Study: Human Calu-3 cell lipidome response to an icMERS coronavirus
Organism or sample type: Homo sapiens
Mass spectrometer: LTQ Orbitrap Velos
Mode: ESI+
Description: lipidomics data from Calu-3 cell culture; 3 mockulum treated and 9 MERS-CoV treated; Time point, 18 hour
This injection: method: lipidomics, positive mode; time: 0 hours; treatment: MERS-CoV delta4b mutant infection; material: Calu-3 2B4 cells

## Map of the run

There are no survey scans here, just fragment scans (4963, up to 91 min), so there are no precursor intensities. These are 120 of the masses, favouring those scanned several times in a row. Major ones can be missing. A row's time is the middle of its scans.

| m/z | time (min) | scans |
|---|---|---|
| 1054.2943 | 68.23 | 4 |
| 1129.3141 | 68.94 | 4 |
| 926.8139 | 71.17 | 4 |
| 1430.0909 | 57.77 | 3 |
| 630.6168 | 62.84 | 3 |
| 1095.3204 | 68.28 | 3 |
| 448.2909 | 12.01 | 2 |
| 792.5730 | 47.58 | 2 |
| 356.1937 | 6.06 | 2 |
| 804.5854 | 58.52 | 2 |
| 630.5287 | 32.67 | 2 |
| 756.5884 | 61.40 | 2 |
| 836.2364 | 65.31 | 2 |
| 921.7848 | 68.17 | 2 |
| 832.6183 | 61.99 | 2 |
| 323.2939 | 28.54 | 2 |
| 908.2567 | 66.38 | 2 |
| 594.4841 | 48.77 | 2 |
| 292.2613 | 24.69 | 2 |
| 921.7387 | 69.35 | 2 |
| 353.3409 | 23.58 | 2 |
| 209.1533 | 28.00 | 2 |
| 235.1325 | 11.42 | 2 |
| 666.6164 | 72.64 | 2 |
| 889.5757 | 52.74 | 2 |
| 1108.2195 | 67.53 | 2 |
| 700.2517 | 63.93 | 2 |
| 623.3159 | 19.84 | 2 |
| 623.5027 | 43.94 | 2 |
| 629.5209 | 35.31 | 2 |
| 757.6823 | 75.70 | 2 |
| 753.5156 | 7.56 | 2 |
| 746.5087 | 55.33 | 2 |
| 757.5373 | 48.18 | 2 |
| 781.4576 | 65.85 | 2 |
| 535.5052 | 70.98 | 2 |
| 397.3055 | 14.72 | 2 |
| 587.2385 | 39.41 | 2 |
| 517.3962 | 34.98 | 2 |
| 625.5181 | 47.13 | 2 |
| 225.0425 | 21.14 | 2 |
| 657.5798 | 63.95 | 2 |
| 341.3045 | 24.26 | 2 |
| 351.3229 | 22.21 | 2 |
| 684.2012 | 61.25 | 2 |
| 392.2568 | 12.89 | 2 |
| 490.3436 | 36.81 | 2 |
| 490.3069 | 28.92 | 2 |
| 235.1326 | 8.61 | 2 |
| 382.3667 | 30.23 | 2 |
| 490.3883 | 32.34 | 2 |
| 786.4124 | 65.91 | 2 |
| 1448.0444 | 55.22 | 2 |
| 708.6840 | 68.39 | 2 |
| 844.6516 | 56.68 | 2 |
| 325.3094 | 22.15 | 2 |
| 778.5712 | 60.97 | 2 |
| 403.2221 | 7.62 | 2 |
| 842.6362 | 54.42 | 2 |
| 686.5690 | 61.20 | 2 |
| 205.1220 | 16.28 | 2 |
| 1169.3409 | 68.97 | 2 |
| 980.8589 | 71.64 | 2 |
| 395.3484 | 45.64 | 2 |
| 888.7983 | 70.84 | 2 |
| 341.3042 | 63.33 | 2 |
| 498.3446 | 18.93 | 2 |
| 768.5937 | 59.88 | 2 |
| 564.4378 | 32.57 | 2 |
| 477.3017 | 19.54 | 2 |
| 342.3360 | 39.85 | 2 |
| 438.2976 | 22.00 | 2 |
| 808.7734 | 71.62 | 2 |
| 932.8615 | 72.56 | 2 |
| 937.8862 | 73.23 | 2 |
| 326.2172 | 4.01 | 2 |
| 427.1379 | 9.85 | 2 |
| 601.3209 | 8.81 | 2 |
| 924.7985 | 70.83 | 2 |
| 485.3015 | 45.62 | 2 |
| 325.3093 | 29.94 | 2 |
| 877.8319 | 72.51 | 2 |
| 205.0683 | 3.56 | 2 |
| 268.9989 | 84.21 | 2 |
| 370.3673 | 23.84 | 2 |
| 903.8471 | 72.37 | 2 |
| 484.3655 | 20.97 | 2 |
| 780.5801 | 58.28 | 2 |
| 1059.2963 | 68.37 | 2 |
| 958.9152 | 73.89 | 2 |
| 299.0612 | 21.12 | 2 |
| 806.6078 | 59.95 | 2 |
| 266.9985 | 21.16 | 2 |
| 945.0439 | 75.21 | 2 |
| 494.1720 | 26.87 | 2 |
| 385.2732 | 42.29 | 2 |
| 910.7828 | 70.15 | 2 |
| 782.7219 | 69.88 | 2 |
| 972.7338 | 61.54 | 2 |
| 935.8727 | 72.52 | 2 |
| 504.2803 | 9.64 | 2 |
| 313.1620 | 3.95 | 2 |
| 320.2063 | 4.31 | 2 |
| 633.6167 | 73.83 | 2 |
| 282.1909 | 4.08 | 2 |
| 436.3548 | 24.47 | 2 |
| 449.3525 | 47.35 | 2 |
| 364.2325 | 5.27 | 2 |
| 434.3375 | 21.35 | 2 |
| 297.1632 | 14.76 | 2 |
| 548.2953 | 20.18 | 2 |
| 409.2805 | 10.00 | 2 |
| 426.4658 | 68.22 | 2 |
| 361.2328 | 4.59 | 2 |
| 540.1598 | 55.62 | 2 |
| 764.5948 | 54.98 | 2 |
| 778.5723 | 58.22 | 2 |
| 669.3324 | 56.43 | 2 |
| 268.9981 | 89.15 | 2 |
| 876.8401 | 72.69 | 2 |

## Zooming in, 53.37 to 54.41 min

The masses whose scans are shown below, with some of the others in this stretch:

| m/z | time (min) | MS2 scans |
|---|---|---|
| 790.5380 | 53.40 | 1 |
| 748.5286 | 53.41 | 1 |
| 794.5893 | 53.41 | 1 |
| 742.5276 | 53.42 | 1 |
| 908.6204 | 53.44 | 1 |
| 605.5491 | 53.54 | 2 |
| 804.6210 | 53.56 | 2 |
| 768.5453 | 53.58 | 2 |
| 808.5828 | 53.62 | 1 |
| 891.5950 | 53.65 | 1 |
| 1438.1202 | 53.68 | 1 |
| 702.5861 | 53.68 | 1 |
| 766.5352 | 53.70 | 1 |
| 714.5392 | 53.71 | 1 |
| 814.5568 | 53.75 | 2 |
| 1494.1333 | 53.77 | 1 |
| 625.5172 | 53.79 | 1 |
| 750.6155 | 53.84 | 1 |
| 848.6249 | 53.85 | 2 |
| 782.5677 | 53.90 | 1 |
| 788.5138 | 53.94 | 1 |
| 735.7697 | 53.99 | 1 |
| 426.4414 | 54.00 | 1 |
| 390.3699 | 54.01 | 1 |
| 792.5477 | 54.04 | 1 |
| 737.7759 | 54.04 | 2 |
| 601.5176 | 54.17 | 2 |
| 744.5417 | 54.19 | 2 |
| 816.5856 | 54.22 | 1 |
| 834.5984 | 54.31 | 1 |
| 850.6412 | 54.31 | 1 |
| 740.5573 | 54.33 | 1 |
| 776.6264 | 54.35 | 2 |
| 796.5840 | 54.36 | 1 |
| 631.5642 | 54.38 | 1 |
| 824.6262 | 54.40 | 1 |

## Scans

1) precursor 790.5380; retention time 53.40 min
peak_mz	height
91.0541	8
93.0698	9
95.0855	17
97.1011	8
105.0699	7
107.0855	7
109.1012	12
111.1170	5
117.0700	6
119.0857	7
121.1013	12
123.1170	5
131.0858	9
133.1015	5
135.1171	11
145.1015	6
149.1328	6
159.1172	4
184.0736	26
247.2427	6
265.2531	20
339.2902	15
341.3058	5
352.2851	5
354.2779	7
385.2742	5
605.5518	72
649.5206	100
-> Ion formula probably C45H77NO8P+. A better scan would help confirm this.
Annotated peaks: m/z 91.0541 C7H7+ | m/z 93.0698 C7H9+ | m/z 95.0855 C7H11+ | m/z 97.1011 C7H13+ | m/z 105.0699 C8H9+ | m/z 107.0855 C8H11+ | m/z 109.1012 C8H13+ | m/z 111.1170 C8H15+ | m/z 117.0700 C9H9+ | m/z 119.0857 C9H11+ | m/z 121.1013 C9H13+ | m/z 123.1170 C9H15+ | m/z 131.0858 C10H11+ | m/z 133.1015 C10H13+ | m/z 135.1171 C10H15+ | m/z 145.1015 C11H13+ | m/z 149.1328 C11H17+ | m/z 159.1172 C12H15+ | m/z 184.0736 C5H15NO4P+ | m/z 247.2427 C18H31+ | m/z 265.2531 C18H33O+ | m/z 339.2902 C21H39O3+ | m/z 341.3058 C21H41O3+ | m/z 352.2851 C21H38NO3+ | m/z 385.2742 C25H37O3+ | m/z 605.5518 C39H73O4+ | m/z 649.5206 C43H69O4+

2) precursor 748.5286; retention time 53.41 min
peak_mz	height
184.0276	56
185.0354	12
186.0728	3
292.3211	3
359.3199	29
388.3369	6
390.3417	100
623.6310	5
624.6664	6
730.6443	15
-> Ion formula probably C43H75NO7P+. A better scan would help confirm this.
Annotated peaks: m/z 359.3199 C24H41NO+•

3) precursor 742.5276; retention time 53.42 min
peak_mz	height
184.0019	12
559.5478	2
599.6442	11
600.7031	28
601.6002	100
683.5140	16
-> Composition C41H75NO8P+; not identified further. The selected precursor is its M+2 isotope peak.

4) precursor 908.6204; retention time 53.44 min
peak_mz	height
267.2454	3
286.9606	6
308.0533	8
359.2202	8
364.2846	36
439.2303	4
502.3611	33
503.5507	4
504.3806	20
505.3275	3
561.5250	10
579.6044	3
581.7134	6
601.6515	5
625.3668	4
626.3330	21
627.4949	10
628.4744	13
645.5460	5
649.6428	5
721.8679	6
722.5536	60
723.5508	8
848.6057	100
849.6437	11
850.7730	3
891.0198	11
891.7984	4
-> Ion formula probably C47H91NO13P+.
Annotated peaks: m/z 308.0533 C10H15NO8P+ | m/z 359.2202 C15H36O7P+ | m/z 364.2846 C22H38NO3+ | m/z 504.3806 C27H55NO5P+ | m/z 561.5250 C37H69O3+ | m/z 626.3330 C28H53NO12P+ | m/z 627.4949 C33H72O8P+ | m/z 645.5460 C41H73O5+ | m/z 848.6057 C45H87NO11P+

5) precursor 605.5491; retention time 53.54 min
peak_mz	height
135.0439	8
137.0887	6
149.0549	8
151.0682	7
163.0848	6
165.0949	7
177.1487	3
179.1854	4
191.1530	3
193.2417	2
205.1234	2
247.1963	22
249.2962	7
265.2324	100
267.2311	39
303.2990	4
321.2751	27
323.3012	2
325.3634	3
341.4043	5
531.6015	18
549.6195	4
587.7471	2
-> Ion formula probably C39H73O4+. A better scan would help confirm this. Some main peaks are unassigned, so the spectrum may be mixed.

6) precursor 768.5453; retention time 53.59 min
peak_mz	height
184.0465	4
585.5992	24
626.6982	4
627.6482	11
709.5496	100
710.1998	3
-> Ion formula probably C41H80NNaO8P+. A better scan would help confirm this.

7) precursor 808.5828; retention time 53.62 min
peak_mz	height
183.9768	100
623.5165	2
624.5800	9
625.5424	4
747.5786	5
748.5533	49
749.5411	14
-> Ion formula probably C46H83NO8P+. Another ion of the same compound would help confirm this.

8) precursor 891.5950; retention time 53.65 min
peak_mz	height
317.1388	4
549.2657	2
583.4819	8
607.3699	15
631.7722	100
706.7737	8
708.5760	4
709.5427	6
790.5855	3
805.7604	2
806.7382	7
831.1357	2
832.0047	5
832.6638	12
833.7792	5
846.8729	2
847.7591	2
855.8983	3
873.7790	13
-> Ion formula probably C47H88O13P+. Another ion of the same compound would help confirm this. Some main peaks are unassigned, so the spectrum may be mixed.

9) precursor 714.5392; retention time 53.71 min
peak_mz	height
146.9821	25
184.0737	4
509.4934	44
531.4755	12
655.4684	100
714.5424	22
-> Likely the lipid PC O-30:0 (C38H78NO7P, [M+Na]+).
Annotated peaks: m/z 146.9821 C2H5NaO4P+ | m/z 509.4934 C33H65O3+ | m/z 655.4684 C35H69NaO7P+ | m/z 714.5424 C38H78NNaO7P+ (precursor)

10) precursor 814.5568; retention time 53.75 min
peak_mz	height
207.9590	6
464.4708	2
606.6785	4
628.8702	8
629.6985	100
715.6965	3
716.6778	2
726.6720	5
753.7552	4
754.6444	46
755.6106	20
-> Ion formula probably C44H81NO10P+. A better scan would help confirm this. Some main peaks are unassigned, so the spectrum may be mixed.

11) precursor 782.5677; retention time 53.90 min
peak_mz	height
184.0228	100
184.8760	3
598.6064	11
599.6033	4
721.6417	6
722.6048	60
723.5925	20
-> Ion formula probably C44H81NO8P+. A better scan would help confirm this.

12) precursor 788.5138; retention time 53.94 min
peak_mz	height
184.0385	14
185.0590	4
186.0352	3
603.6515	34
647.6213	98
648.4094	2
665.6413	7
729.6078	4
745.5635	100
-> Ion formula probably C43H76NNaO8P+. A better scan would help confirm this. Some main peaks are unassigned, so the spectrum may be mixed.

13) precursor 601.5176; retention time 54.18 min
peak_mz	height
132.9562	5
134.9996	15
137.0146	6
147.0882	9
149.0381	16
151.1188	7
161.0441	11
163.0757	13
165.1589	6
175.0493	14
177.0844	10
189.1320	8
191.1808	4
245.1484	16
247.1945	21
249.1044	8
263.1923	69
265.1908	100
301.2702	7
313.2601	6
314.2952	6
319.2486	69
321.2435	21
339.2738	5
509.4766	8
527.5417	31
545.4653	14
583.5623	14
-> Ion formula probably C39H69O4+. A better scan would help confirm this. Some main peaks are unassigned, so the spectrum may be mixed.

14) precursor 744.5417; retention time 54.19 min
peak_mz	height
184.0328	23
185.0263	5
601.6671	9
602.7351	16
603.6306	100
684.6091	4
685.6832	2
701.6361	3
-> Ion formula probably C41H77NO8P+. The selected precursor is its M+2 isotope peak.

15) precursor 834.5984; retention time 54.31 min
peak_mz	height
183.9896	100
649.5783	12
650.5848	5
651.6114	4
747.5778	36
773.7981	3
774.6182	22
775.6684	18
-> Ion formula probably C48H85NO8P+. A better scan would help confirm this. Some main peaks are unassigned, so the spectrum may be mixed.

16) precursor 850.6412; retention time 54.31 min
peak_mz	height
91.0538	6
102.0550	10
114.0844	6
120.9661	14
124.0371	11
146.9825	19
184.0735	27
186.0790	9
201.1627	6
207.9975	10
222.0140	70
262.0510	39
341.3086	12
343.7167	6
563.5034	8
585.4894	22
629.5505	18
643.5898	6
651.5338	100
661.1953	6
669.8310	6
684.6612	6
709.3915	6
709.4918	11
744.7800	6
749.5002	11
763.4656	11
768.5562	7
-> Small ions: 102.0550 C4H8NO2+, 91.0538 C7H7+. No formula scored well. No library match.

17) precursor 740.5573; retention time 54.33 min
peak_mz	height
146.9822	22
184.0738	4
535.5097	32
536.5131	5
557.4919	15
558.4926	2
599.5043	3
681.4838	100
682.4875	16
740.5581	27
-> A weak lead: PC O-32:1, C40H80NO7P, [M+Na]+.
Annotated peaks: m/z 146.9822 C2H5NaO4P+ | m/z 535.5097 C35H67O3+ | m/z 681.4838 C37H71NaO7P+ | m/z 740.5581 C40H80NNaO7P+ (precursor)

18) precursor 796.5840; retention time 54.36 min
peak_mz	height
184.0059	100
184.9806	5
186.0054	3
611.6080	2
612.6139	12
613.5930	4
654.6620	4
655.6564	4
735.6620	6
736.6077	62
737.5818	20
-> Ion formula probably C45H83NO8P+. A better scan would help confirm this.

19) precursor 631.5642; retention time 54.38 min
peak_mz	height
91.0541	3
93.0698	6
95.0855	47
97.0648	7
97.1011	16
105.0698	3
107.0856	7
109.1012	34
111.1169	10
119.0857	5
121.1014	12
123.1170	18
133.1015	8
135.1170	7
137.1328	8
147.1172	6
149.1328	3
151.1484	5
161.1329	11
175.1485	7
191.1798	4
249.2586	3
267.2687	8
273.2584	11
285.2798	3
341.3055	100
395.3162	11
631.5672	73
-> Likely formula C41H76O5 ([M+H-H2O]+, ion C41H75O4+).
Annotated peaks: m/z 93.0698 C7H9+ | m/z 95.0855 C7H11+ | m/z 97.0648 C6H9O+ | m/z 97.1011 C7H13+ | m/z 107.0856 C8H11+ | m/z 109.1012 C8H13+ | m/z 111.1169 C8H15+ | m/z 119.0857 C9H11+ | m/z 121.1014 C9H13+ | m/z 123.1170 C9H15+ | m/z 133.1015 C10H13+ | m/z 135.1170 C10H15+ | m/z 137.1328 C10H17+ | m/z 147.1172 C11H15+ | m/z 151.1484 C11H19+ | m/z 161.1329 C12H17+ | m/z 175.1485 C13H19+ | m/z 191.1798 C14H23+ | m/z 267.2687 C18H35O+ | m/z 273.2584 C20H33+ | m/z 341.3055 C21H41O3+ | m/z 395.3162 C24H43O4+ | m/z 631.5672 C41H75O4+ (precursor)

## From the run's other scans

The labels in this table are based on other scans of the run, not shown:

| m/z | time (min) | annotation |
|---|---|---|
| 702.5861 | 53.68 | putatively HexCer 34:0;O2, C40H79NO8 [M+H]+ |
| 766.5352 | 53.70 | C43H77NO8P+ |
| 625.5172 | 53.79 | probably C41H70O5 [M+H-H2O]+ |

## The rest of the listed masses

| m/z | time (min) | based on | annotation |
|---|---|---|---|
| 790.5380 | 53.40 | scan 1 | tentatively C45H77NO8P+ |
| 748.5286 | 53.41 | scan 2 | tentatively C43H75NO7P+ |
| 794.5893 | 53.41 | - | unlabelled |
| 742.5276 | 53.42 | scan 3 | perhaps an isotope peak of C41H75NO8P+ |
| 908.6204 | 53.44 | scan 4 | tentatively C47H91NO13P+ |
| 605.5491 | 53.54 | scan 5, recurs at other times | tentatively C39H73O4+ (the spectrum may be mixed) (perhaps background, or a peak's tail) |
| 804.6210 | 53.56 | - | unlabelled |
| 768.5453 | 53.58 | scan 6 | tentatively C41H80NNaO8P+ |
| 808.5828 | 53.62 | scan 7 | tentatively C46H83NO8P+ |
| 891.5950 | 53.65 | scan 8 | tentatively C47H88O13P+ (the spectrum may be mixed) |
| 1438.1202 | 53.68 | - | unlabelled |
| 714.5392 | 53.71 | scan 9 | likely PC O-30:0, C38H78NO7P [M+Na]+ |
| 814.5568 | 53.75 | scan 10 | tentatively C44H81NO10P+ (the spectrum may be mixed) |
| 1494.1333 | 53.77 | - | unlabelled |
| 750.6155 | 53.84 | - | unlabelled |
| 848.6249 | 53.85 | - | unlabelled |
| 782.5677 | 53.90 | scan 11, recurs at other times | tentatively C44H81NO8P+ (perhaps background, or a peak's tail) |
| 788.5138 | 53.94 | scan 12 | tentatively C43H76NNaO8P+ (the spectrum may be mixed) |
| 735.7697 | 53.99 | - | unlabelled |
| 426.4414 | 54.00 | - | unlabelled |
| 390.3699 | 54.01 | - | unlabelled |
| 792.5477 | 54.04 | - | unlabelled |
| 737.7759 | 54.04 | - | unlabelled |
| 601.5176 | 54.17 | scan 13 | tentatively C39H69O4+ (the spectrum may be mixed) |
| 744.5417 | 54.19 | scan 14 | perhaps an isotope peak of C41H77NO8P+ |
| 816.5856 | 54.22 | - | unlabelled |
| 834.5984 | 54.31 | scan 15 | tentatively C48H85NO8P+ (the spectrum may be mixed) |
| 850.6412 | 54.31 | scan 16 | unlabelled |
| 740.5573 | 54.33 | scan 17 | tentatively PC O-32:1, C40H80NO7P [M+Na]+ |
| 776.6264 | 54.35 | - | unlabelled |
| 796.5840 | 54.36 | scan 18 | tentatively C45H83NO8P+ |
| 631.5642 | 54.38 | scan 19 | probably C41H76O5 [M+H-H2O]+ |
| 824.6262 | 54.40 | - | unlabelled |